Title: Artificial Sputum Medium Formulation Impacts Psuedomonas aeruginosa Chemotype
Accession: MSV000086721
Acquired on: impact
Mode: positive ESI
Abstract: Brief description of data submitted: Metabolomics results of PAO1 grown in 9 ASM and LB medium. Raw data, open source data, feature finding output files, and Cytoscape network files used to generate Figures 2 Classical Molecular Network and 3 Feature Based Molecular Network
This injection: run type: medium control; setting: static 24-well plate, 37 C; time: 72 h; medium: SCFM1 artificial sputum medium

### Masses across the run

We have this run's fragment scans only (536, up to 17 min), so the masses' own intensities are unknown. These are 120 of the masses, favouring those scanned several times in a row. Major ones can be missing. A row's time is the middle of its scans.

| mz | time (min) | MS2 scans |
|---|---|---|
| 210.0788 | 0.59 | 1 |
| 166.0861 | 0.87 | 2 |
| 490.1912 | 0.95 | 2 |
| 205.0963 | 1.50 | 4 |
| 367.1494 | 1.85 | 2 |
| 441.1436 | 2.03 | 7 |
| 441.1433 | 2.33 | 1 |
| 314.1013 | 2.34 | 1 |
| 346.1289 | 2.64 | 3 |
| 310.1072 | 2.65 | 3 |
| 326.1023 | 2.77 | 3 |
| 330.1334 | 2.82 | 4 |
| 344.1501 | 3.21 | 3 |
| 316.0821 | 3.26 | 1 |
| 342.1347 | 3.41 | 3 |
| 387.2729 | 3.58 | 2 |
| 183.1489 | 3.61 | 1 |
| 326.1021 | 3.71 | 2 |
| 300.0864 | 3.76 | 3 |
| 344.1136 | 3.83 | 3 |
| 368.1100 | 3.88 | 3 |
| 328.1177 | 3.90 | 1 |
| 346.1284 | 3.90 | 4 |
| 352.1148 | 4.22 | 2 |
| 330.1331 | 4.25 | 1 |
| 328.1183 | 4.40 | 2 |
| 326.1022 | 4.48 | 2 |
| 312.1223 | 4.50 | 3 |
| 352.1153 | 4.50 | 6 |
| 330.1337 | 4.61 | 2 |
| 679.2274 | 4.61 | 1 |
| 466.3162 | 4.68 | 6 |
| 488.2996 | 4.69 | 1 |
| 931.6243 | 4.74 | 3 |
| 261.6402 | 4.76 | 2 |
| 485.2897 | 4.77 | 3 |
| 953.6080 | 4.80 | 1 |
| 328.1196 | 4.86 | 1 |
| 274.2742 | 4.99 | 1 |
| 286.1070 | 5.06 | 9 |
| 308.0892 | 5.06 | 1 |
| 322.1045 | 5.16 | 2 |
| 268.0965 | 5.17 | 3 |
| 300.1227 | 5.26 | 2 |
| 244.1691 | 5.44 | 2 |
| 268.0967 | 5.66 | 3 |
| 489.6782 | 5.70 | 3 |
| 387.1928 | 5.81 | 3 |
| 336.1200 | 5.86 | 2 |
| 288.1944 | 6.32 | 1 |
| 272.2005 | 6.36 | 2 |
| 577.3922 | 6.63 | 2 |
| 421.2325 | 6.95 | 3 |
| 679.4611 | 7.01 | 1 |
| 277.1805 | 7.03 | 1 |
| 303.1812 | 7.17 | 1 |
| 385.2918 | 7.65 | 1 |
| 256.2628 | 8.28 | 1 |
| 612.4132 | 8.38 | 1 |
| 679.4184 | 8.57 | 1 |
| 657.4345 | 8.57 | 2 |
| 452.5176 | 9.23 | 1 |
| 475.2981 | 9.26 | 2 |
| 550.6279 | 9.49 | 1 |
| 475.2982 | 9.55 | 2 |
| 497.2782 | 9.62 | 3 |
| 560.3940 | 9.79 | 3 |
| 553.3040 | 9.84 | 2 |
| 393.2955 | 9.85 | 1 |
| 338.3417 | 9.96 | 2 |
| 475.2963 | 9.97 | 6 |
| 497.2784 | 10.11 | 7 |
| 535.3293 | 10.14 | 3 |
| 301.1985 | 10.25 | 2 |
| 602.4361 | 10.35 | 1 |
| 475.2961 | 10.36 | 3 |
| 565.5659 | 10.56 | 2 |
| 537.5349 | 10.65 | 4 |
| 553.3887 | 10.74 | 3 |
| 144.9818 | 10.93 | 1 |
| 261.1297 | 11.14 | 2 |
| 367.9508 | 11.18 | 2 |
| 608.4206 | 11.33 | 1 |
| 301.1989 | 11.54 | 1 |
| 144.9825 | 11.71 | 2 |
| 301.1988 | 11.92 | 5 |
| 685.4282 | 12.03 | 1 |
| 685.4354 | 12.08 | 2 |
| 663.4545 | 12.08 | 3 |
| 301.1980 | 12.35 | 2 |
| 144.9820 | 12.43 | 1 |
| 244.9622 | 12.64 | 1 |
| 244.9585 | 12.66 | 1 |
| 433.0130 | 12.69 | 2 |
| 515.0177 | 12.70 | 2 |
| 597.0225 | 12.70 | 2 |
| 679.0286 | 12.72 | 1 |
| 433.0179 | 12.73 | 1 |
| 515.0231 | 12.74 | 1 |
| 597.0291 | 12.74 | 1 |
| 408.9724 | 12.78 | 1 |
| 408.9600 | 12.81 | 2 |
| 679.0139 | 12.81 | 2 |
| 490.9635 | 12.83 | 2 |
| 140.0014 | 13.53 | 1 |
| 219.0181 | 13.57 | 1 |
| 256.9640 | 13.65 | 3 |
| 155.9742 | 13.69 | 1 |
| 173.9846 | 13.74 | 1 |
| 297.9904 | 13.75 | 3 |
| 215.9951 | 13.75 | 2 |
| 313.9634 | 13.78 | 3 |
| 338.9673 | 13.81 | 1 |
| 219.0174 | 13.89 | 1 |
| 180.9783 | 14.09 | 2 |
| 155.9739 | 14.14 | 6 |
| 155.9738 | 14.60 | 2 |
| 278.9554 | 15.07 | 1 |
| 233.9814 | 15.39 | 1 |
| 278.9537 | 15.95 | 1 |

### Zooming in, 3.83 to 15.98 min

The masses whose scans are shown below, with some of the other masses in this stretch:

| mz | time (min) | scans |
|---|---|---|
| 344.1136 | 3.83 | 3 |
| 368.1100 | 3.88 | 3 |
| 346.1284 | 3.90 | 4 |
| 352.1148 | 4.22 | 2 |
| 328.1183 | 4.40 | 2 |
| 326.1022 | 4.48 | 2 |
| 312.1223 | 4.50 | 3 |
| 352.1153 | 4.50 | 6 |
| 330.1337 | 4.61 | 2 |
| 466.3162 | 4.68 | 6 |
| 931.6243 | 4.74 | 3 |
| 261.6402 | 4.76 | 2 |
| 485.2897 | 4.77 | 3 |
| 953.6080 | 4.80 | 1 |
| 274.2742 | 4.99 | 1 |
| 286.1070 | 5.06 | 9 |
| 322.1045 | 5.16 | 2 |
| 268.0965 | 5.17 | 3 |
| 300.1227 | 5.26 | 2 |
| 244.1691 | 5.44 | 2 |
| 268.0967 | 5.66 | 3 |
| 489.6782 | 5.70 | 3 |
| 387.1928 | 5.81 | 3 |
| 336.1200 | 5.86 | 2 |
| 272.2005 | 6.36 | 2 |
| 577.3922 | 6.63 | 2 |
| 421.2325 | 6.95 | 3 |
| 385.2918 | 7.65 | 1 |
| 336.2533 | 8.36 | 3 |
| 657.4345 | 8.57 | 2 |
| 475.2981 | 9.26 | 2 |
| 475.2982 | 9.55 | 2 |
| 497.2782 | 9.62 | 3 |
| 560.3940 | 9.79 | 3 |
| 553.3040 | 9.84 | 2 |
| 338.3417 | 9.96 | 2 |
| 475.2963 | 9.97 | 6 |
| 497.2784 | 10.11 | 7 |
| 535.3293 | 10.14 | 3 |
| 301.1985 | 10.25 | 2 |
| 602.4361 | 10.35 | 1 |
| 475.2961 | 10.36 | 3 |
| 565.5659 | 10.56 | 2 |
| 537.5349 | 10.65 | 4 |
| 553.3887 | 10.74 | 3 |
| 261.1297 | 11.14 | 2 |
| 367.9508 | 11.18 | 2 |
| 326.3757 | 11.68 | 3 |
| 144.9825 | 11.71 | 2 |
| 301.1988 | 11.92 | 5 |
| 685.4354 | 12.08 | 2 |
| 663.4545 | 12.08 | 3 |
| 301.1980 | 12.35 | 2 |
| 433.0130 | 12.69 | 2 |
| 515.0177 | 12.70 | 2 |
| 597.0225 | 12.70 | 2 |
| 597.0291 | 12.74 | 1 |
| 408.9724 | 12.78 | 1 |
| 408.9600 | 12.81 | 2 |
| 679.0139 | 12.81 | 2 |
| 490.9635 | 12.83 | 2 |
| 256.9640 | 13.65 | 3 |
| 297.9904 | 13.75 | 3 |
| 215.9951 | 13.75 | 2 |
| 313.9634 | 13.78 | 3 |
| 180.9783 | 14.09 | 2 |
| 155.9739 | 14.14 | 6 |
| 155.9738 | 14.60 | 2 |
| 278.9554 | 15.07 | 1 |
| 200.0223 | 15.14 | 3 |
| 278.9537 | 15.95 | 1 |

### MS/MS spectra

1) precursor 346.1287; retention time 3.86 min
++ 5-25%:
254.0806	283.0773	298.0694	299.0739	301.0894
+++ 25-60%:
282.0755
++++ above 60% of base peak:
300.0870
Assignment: Likely formula C18H19NO6 ([M+H]+, ion C18H20NO6+).
Peak formulas, by exact mass: m/z 254.0806 C15H12NO3+ loss of C3H8O3; m/z 282.0755 C16H12NO4+; m/z 298.0694 C16H12NO5+; m/z 300.0870 C16H14NO5+ loss of C2H6O

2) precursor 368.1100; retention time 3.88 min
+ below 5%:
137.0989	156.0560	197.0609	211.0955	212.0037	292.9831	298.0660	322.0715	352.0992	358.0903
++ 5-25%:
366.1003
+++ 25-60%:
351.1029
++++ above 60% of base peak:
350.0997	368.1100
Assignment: Appears at about the same time as scan 1, and the two masses fit one molecule, C18H19NO6, as [M+H]+ there and [M+Na]+ here. That would make the ion C18H19NNaO6+.
Peak formulas, by exact mass: m/z 211.0955 C11H15O4+ loss of C7H4NNaO2; m/z 350.0997 C18H17NNaO5+ loss of H2O; m/z 368.1100 precursor

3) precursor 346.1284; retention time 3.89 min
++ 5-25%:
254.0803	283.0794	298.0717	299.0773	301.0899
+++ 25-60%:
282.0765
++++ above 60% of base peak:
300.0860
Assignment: Likely formula C18H19NO6 ([M+H]+, ion C18H20NO6+).
Peak formulas, by exact mass: m/z 254.0803 C15H12NO3+ loss of C3H8O3; m/z 282.0765 C16H12NO4+; m/z 298.0717 C16H12NO5+; m/z 300.0860 C16H14NO5+ loss of C2H6O

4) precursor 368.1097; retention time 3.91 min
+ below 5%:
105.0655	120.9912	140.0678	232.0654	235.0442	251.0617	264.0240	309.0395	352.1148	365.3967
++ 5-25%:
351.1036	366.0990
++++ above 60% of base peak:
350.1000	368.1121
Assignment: Comes out with scan 1, and the two masses fit one molecule, C18H19NO6, as [M+H]+ there and [M+Na]+ here. The ion is then C18H19NNaO6+.
Peak formulas, by exact mass: m/z 350.1000 C18H17NNaO5+ loss of H2O; m/z 368.1121 precursor

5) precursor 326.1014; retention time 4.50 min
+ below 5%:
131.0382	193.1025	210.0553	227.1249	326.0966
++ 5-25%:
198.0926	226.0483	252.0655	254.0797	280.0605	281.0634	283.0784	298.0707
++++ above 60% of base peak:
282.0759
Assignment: Ion formula probably C18H16NO5+.
Peak formulas, by exact mass: m/z 210.0553 C13H8NO2+ loss of C5H8O3; m/z 226.0483 C13H8NO3+ loss of C5H8O2; m/z 252.0655 C15H10NO3+ loss of C3H6O2; m/z 254.0797 C15H12NO3+ loss of C3H4O2; m/z 280.0605 C16H10NO4+ loss of C2H6O; m/z 282.0759 C16H12NO4+ loss of C2H4O; m/z 298.0707 C16H12NO5+ loss of C2H4

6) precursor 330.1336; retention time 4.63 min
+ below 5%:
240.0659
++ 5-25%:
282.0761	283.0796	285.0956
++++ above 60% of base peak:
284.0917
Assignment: Likely formula C18H19NO5 ([M+H]+, ion C18H20NO5+).
Peak formulas, by exact mass: m/z 282.0761 C16H12NO4+; m/z 284.0917 C16H14NO4+ loss of C2H6O

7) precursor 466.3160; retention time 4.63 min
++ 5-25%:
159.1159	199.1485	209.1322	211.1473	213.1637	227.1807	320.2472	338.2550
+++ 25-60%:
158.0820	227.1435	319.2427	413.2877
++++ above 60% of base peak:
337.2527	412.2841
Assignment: Formula C26H43NO6, ion [M+H]+. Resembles glycocholic acid (CC(CCC(O)=NCC(=O)O)C1CCC2C3C(O)CC4CC(O)CCC4(C)C3CC(O)C12C) but not peak for peak; possibly an isomer. (Lipids and lipid-like molecules > Steroids and steroid derivatives).
Peak formulas, by exact mass: m/z 158.0820 C7H12NO3+; m/z 159.1159 C12H15+; m/z 199.1485 C15H19+; m/z 209.1322 C16H17+; m/z 211.1473 C16H19+; m/z 213.1637 C16H21+; m/z 227.1435 C16H19O+; m/z 227.1807 C17H23+; m/z 319.2427 C24H31+; m/z 337.2527 C24H33O+; m/z 412.2841 C26H38NO3+ loss of 3 H2O

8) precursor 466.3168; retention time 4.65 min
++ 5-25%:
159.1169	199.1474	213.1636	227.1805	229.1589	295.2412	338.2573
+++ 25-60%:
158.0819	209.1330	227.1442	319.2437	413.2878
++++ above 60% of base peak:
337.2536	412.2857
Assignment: C26H43NO6, [M+H]+: glycocholic acid or an isomer (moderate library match). C(CC(C)C1CCC2C3C(O)CC4CC(O)CCC4(C)C3CC(O)C12C)C(O)=NCC(=O)O. (Lipids and lipid-like molecules / Steroids and steroid derivatives).
Peak formulas, by exact mass: m/z 158.0819 C7H12NO3+; m/z 159.1169 C12H15+; m/z 199.1474 C15H19+; m/z 209.1330 C16H17+; m/z 213.1636 C16H21+; m/z 227.1442 C16H19O+; m/z 227.1805 C17H23+; m/z 319.2437 C24H31+; m/z 337.2536 C24H33O+; m/z 412.2857 C26H38NO3+ loss of 3 H2O

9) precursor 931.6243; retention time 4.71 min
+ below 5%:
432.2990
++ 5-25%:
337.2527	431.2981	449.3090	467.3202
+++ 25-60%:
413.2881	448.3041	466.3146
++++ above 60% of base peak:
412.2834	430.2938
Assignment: Elutes with scan 7, and the two masses fit one molecule, C26H43NO6, as [M+H]+ there and [2M+H]+ here. So this ion is probably C52H87N2O12+.
Peak formulas, by exact mass: m/z 337.2527 C24H33O+; m/z 412.2834 C26H38NO3+; m/z 430.2938 C26H40NO4+; m/z 448.3041 C26H42NO5+; m/z 466.3146 C26H44NO6+

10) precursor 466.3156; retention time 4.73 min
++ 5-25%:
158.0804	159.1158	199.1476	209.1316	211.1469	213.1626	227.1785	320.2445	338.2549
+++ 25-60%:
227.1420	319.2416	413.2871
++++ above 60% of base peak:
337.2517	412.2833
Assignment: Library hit: glycocholic acid; C26H43NO6; [M+H]+; CC(CCC(O)=NCC(=O)O)C1CCC2C3C(O)CC4CC(O)CCC4(C)C3CC(O)C12C. Belongs to Steroids and steroid derivatives.
Peak formulas, by exact mass: m/z 158.0804 C7H12NO3+ from *C(C)CCC(O)=NCC(=O)O; m/z 159.1158 C12H15+; m/z 199.1476 C15H19+; m/z 209.1316 C16H17+; m/z 211.1469 C16H19+; m/z 213.1626 C16H21+; m/z 227.1420 C16H19O+; m/z 227.1785 C17H23+; m/z 319.2416 C24H31+; m/z 337.2517 C24H33O+; m/z 412.2833 C26H38NO3+ loss of 3 H2O

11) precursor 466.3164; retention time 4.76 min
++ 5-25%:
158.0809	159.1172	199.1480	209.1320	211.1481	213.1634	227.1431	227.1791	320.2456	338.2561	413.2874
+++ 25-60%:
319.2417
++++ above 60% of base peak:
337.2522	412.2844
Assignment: Level 2: glycocholic acid | C26H43NO6 | [M+H]+ | CC(CCC(O)=NCC(=O)O)C1CCC2C3C(O)CC4CC(O)CCC4(C)C3CC(O)C12C The isomer glycohyocholic acid (CC(CCC(=O)NCC(=O)O)C1CCC2C3C(O)C(O)C4CC(O)CCC4(C)C3CCC12C) fits about as well. Belongs to Lipids and lipid-like molecules > Steroids and steroid derivatives.
Peak formulas, by exact mass: m/z 158.0809 C7H12NO3+; m/z 159.1172 C12H15+; m/z 199.1480 C15H19+; m/z 209.1320 C16H17+; m/z 211.1481 C16H19+; m/z 213.1634 C16H21+; m/z 227.1431 C16H19O+; m/z 227.1791 C17H23+; m/z 319.2417 C24H31+; m/z 337.2522 C24H33O+; m/z 412.2844 C26H38NO3+ loss of 3 H2O

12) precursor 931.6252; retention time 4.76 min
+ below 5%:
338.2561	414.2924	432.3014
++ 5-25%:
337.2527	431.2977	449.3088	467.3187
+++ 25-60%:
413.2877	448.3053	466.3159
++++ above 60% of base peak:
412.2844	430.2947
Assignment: Comes out with scan 10, and the two masses fit one molecule, C26H43NO6, as [M+H]+ there and [2M+H]+ here. That would make the ion C52H87N2O12+.
Peak formulas, by exact mass: m/z 337.2527 C24H33O+; m/z 412.2844 C26H38NO3+; m/z 430.2947 C26H40NO4+; m/z 448.3053 C26H42NO5+; m/z 466.3159 C26H44NO6+

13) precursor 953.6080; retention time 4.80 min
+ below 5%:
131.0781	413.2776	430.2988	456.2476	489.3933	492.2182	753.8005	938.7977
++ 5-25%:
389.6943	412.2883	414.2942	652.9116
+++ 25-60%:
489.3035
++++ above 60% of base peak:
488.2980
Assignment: Ion formula C52H86N2NaO12+; adduct and structure open. A better scan would help confirm this.
Peak formulas, by exact mass: m/z 412.2883 C19H42NO8+

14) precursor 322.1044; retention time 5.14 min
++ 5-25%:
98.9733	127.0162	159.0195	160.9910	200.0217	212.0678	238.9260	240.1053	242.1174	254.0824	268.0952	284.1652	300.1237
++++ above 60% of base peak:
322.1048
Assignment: Likely formula C17H17NO4 ([M+Na]+, ion C17H17NNaO4+). This ion alone may not settle the call.
Peak formulas, by exact mass: m/z 127.0162 C7H4NaO+ loss of C10H13NO3; m/z 212.0678 C11H11NNaO2+ loss of C6H6O2; m/z 242.1174 C15H16NO2+ loss of C2HNaO2; m/z 254.0824 C15H12NO3+ loss of C2H5NaO; m/z 322.1048 precursor

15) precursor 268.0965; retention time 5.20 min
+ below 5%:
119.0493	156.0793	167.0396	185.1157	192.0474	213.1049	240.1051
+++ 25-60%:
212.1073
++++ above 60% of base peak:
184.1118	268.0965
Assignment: Ion formula C16H14NO3+; adduct and structure open. Class: Coumarins and derivatives.
Peak formulas, by exact mass: m/z 119.0493 C8H7O+ loss of C8H7NO2; m/z 184.1118 C13H14N+ loss of C3O3; m/z 212.1073 C14H14NO+ loss of C2O2; m/z 268.0965 precursor

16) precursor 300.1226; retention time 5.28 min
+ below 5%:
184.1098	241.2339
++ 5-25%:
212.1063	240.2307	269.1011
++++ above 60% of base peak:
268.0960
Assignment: Likely formula C17H17NO4 ([M+H]+, ion C17H18NO4+).
Possible structures for C17H17NO4 [M+H]+ (probability): COC(=O)c1cc2cc3c4c(c2oc1=O)CCCN4CCC3 (in silico) (0.21); not listed (0.79)
Peak formulas, by exact mass: m/z 212.1063 C14H14NO+ loss of C3H4O3; m/z 268.0960 C16H14NO3+ loss of CH4O

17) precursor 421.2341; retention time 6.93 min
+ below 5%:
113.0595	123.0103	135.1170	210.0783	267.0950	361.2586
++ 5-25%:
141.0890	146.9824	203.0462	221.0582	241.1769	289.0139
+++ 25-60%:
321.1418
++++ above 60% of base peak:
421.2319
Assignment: Tentative: Tri(butoxyethyl)phosphate (C18H39O7P, [M+Na]+), C(COP(=O)(OCCOCCCC)OCCOCCCC)OCCCC, or a close isomer.
Peak formulas, by exact mass: m/z 141.0890 C6H14NaO2+; m/z 146.9824 C2H5NaO4P+; m/z 241.1769 C12H26NaO3+ loss of C6H13O4P; m/z 321.1418 C12H27NaO6P+ loss of C6H12O; m/z 421.2319 precursor

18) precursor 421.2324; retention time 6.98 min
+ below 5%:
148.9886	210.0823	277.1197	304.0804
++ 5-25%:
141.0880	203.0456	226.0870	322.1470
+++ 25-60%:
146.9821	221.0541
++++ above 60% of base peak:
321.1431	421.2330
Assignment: Likely formula C18H39O7P ([M+Na]+, ion C18H39NaO7P+). Class: Organic phosphoric acids and derivatives.
Possible structures for C18H39O7P [M+Na]+ (probability): Tri(butoxyethyl)phosphate, CCCCOCCOP(=O)(OCCOCCCC)OCCOCCCC (0.17); not listed (0.83)
Peak formulas, by exact mass: m/z 141.0880 C6H14NaO2+; m/z 146.9821 C2H5NaO4P+; m/z 221.0541 C6H15NaO5P+; m/z 321.1431 C12H27NaO6P+ loss of C6H12O; m/z 421.2330 precursor

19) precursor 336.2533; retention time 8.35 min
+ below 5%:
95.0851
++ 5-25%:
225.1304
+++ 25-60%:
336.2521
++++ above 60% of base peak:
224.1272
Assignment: Ion formula C20H34NO3+; adduct and structure open.
Peak formulas, by exact mass: m/z 95.0851 C7H11+; m/z 224.1272 C12H18NO3+ loss of C8H16; m/z 336.2521 precursor

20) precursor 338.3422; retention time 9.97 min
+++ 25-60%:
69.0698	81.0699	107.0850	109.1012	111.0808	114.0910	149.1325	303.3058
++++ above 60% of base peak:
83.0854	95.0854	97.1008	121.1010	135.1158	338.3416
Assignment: FA 22:1 amide, C22H43NO, [M+H]+ (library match).
Peak formulas, by exact mass: m/z 69.0698 C5H9+; m/z 81.0699 C6H9+; m/z 83.0854 C6H11+; m/z 95.0854 C7H11+; m/z 97.1008 C7H13+; m/z 107.0850 C8H11+; m/z 109.1012 C8H13+; m/z 111.0808 C7H11O+; m/z 114.0910 C6H12NO+; m/z 121.1010 C9H13+; m/z 135.1158 C10H15+; m/z 149.1325 C11H17+; m/z 303.3058 C22H39+ loss of H2O + NH3; m/z 338.3416 precursor

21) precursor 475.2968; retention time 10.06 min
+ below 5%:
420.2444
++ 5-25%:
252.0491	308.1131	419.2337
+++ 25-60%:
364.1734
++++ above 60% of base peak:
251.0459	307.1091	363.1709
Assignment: Likely formula C28H43O4P ([M+H]+, ion C28H44O4P+). Class: Organic phosphoric acids and derivatives.
Peak formulas, by exact mass: m/z 251.0459 C12H12O4P+; m/z 307.1091 C16H20O4P+ loss of C12H24; m/z 363.1709 C20H28O4P+ loss of C8H16; m/z 419.2337 C24H36O4P+ loss of C4H8

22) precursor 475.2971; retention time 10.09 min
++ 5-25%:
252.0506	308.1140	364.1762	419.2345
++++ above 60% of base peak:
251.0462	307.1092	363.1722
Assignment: Likely formula C28H43O4P ([M+H]+, ion C28H44O4P+). Class: Organic phosphoric acids and derivatives.
Peak formulas, by exact mass: m/z 251.0462 C12H12O4P+; m/z 307.1092 C16H20O4P+ loss of C12H24; m/z 363.1722 C20H28O4P+ loss of C8H16; m/z 419.2345 C24H36O4P+ loss of C4H8

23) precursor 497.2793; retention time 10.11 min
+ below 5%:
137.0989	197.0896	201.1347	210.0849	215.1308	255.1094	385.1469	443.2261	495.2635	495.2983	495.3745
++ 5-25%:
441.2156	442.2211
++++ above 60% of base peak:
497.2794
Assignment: Ion formula probably C24H41N4O5S+. A better scan would help confirm this.
Possible structures for C24H40N4O5S [M+H]+ (probability): Cc1c(C)c(S(=O)(=O)NC(N)=NCCCC(N)C(=O)OC(C)(C)C)c(C)c2c1OC(C)(C)CC2 (0.35); Cc1c(C)c(S(=O)(=O)NC(N)=NCCCCNC(=O)OC(C)(C)C)c(C)c2c1OC(C)(C)CC2 (0.04); not listed (0.61)
Peak formulas, by exact mass: m/z 201.1347 C8H17N4O2+; m/z 215.1308 C9H19N4S+; m/z 441.2156 C20H33N4O5S+ loss of C4H8; m/z 497.2794 precursor

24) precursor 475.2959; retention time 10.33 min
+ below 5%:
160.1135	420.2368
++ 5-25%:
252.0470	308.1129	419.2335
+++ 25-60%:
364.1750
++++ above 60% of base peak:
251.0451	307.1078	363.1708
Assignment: Likely formula C28H43O4P ([M+H]+, ion C28H44O4P+). Class: Organic phosphoric acids and derivatives.
Peak formulas, by exact mass: m/z 251.0451 C12H12O4P+; m/z 307.1078 C16H20O4P+ loss of C12H24; m/z 363.1708 C20H28O4P+ loss of C8H16; m/z 419.2335 C24H36O4P+ loss of C4H8

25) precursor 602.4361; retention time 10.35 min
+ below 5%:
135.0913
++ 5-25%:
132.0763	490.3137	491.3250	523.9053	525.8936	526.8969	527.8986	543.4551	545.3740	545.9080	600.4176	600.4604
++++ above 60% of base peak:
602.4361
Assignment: Ion formula probably C34H61NNaO6+. A better scan would help confirm this.

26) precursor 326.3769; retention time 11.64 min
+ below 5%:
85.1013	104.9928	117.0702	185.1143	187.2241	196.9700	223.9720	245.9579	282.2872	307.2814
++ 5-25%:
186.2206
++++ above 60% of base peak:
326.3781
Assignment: Didecyl-dimethylammonium, CCCCCCCCCC[N+](C)(C)CCCCCCCCCC or a close isomer (C22H48N, [M]+). Class: Organonitrogen compounds.
Peak formulas, by exact mass: m/z 85.1013 C6H13+; m/z 186.2206 C12H28N+ loss of C10H20; m/z 326.3781 precursor

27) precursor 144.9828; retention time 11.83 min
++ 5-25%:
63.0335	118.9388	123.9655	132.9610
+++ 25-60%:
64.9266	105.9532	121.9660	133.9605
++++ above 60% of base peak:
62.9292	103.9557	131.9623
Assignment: Reads as inorganic or metal-containing ion.

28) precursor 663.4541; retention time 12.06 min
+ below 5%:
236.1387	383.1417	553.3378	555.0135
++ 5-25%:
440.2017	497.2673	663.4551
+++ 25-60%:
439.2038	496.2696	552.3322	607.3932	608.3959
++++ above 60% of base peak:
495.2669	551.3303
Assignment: Tris(2,4-di-tert-butylphenyl)phosphate, C42H63O4P, [M+H]+, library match (level 2). SMILES CC(C)(C)c1ccc(OP(=O)(Oc2ccc(C(C)(C)C)cc2C(C)(C)C)Oc2ccc(C(C)(C)C)cc2C(C)(C)C)c(C(C)(C)C)c1.
Peak formulas, by exact mass: m/z 383.1417 C22H24O4P+; m/z 439.2038 C26H32O4P+; m/z 495.2669 C30H40O4P+ loss of C12H24; m/z 551.3303 C34H48O4P+ loss of C8H16; m/z 607.3932 C38H56O4P+ loss of C4H8; m/z 663.4551 precursor

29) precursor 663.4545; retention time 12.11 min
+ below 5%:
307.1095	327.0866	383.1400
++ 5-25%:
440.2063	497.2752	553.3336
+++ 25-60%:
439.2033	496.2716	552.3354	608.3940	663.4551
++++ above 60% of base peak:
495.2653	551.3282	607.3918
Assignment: C42H63O4P, seen as [M+H]+. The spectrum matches Tris(2,4-di-tert-butylphenyl)phosphate, CC(C)(C)c1ccc(OP(=O)(Oc2ccc(C(C)(C)C)cc2C(C)(C)C)Oc2ccc(C(C)(C)C)cc2C(C)(C)C)c(C(C)(C)C)c1 (MSI level 2). (Organic acids and derivatives > Organic phosphoric acids and derivatives).
Peak formulas, by exact mass: m/z 383.1400 C22H24O4P+; m/z 439.2033 C26H32O4P+; m/z 495.2653 C30H40O4P+ loss of C12H24; m/z 551.3282 C34H48O4P+ loss of C8H16; m/z 607.3918 C38H56O4P+ loss of C4H8; m/z 663.4551 precursor

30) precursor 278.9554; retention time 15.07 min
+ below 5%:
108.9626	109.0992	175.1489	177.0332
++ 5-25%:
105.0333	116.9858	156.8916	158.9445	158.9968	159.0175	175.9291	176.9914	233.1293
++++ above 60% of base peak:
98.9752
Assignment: Reads as inorganic or metal-containing ion. A better scan would help confirm this.

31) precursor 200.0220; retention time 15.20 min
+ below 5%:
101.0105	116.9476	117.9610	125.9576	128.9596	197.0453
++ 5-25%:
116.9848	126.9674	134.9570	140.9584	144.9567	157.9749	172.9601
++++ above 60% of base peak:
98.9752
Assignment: Reads as inorganic or metal-containing ion.

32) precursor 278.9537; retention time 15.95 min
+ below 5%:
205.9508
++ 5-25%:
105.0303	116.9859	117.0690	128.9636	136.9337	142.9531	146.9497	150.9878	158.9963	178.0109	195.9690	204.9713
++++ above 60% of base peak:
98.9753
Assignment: Reads as inorganic or metal-containing ion. A better scan would help confirm this.

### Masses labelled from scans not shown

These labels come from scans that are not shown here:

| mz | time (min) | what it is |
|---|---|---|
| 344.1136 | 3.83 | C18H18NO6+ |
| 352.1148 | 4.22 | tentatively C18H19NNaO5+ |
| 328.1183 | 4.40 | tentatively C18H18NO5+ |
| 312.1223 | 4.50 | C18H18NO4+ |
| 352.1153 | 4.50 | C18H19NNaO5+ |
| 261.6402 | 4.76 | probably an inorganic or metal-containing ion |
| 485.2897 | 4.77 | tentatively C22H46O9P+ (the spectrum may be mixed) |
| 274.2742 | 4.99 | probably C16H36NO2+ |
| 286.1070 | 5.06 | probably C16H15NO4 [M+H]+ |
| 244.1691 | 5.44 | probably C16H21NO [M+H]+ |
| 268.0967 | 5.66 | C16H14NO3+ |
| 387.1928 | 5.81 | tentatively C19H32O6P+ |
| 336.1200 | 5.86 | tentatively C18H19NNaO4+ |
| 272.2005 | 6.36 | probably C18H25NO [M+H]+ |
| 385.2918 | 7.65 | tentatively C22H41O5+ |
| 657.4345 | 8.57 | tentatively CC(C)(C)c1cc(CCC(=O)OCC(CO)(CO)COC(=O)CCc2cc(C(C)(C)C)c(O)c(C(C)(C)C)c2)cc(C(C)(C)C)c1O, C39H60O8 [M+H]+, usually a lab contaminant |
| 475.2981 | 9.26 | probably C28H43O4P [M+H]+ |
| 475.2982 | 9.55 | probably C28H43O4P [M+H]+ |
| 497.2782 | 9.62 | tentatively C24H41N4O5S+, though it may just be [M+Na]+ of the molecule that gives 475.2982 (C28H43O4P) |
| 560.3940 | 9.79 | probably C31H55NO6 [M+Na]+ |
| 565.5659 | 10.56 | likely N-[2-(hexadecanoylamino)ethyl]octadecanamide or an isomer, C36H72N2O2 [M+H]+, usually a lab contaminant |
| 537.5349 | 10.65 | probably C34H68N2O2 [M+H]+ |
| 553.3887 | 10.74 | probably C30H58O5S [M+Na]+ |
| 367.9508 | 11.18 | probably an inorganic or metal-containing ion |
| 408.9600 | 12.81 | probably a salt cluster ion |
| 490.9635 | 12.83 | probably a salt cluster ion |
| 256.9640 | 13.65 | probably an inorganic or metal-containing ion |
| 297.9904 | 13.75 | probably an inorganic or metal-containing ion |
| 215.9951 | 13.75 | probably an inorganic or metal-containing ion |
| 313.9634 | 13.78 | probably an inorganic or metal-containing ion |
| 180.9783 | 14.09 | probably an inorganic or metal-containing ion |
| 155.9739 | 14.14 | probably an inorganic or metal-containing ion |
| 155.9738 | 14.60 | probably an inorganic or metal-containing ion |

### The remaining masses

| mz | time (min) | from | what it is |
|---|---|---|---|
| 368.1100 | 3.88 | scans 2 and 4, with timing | probably [M+Na]+ of the molecule that gives 346.1284 (C18H19NO6) |
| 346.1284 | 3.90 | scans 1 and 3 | probably C18H19NO6 [M+H]+ |
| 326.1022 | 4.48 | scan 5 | tentatively C18H16NO5+ |
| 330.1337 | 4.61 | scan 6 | probably C18H19NO5 [M+H]+ |
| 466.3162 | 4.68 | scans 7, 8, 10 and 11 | putatively glycocholic acid, C26H43NO6 [M+H]+ |
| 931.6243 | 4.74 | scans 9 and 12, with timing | probably [2M+H]+ of the molecule that gives 466.3162 (putatively glycocholic acid) |
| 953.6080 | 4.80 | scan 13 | probably C52H86N2NaO12+ |
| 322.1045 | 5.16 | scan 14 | probably C17H17NO4 [M+Na]+ |
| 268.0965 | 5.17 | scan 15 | C16H14NO3+ |
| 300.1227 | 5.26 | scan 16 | probably C17H17NO4 [M+H]+ |
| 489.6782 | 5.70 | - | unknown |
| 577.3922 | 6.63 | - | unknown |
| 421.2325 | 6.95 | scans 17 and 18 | tentatively Tri(butoxyethyl)phosphate or an isomer, C18H39O7P [M+Na]+, usually a lab contaminant |
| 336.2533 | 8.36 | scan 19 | C20H34NO3+ |
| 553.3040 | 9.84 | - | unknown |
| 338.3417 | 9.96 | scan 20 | putatively FA 22:1 amide, C22H43NO [M+H]+, usually a lab contaminant |
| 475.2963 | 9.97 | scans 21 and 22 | probably C28H43O4P [M+H]+ |
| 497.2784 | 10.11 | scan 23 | tentatively C24H41N4O5S+ |
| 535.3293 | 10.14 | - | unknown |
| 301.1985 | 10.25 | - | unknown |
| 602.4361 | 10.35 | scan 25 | tentatively C34H61NNaO6+ |
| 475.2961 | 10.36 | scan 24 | probably C28H43O4P [M+H]+ |
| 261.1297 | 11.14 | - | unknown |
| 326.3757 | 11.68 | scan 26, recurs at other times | Didecyl-dimethylammonium or an isomer, C22H48N [M]+, usually a lab contaminant (perhaps background, or a peak's tail) |
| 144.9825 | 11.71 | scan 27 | probably an inorganic or metal-containing ion |
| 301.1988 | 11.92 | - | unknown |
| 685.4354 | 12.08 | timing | probably [M+Na]+ of the molecule that gives 663.4545 (putatively Tris(2,4-di-tert-butylphenyl)phosphate), usually a lab contaminant |
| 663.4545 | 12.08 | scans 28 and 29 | putatively Tris(2,4-di-tert-butylphenyl)phosphate, C42H63O4P [M+H]+, usually a lab contaminant |
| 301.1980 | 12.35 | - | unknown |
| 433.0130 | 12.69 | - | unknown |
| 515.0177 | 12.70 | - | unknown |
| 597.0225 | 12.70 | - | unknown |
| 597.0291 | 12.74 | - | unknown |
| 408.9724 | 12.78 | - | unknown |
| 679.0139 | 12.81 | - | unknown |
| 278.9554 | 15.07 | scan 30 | probably an inorganic or metal-containing ion |
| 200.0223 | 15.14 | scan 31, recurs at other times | probably an inorganic or metal-containing ion (perhaps background, or a peak's tail) |
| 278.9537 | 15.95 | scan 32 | probably an inorganic or metal-containing ion |

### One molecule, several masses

- At 3.90 min, 2 masses probably come from one molecule, C18H19NO6: 346.1284 [M+H]+ and 368.1100 [M+Na]+.
- At 4.68 min, 2 masses probably come from one molecule, putatively glycocholic acid (C26H43NO6): 466.3162 [M+H]+ and 931.6243 [2M+H]+.
- At 12.08 min, 2 masses probably come from one molecule, putatively Tris(2,4-di-tert-butylphenyl)phosphate (C42H63O4P), usually a lab contaminant: 663.4545 [M+H]+ and 685.4354 [M+Na]+.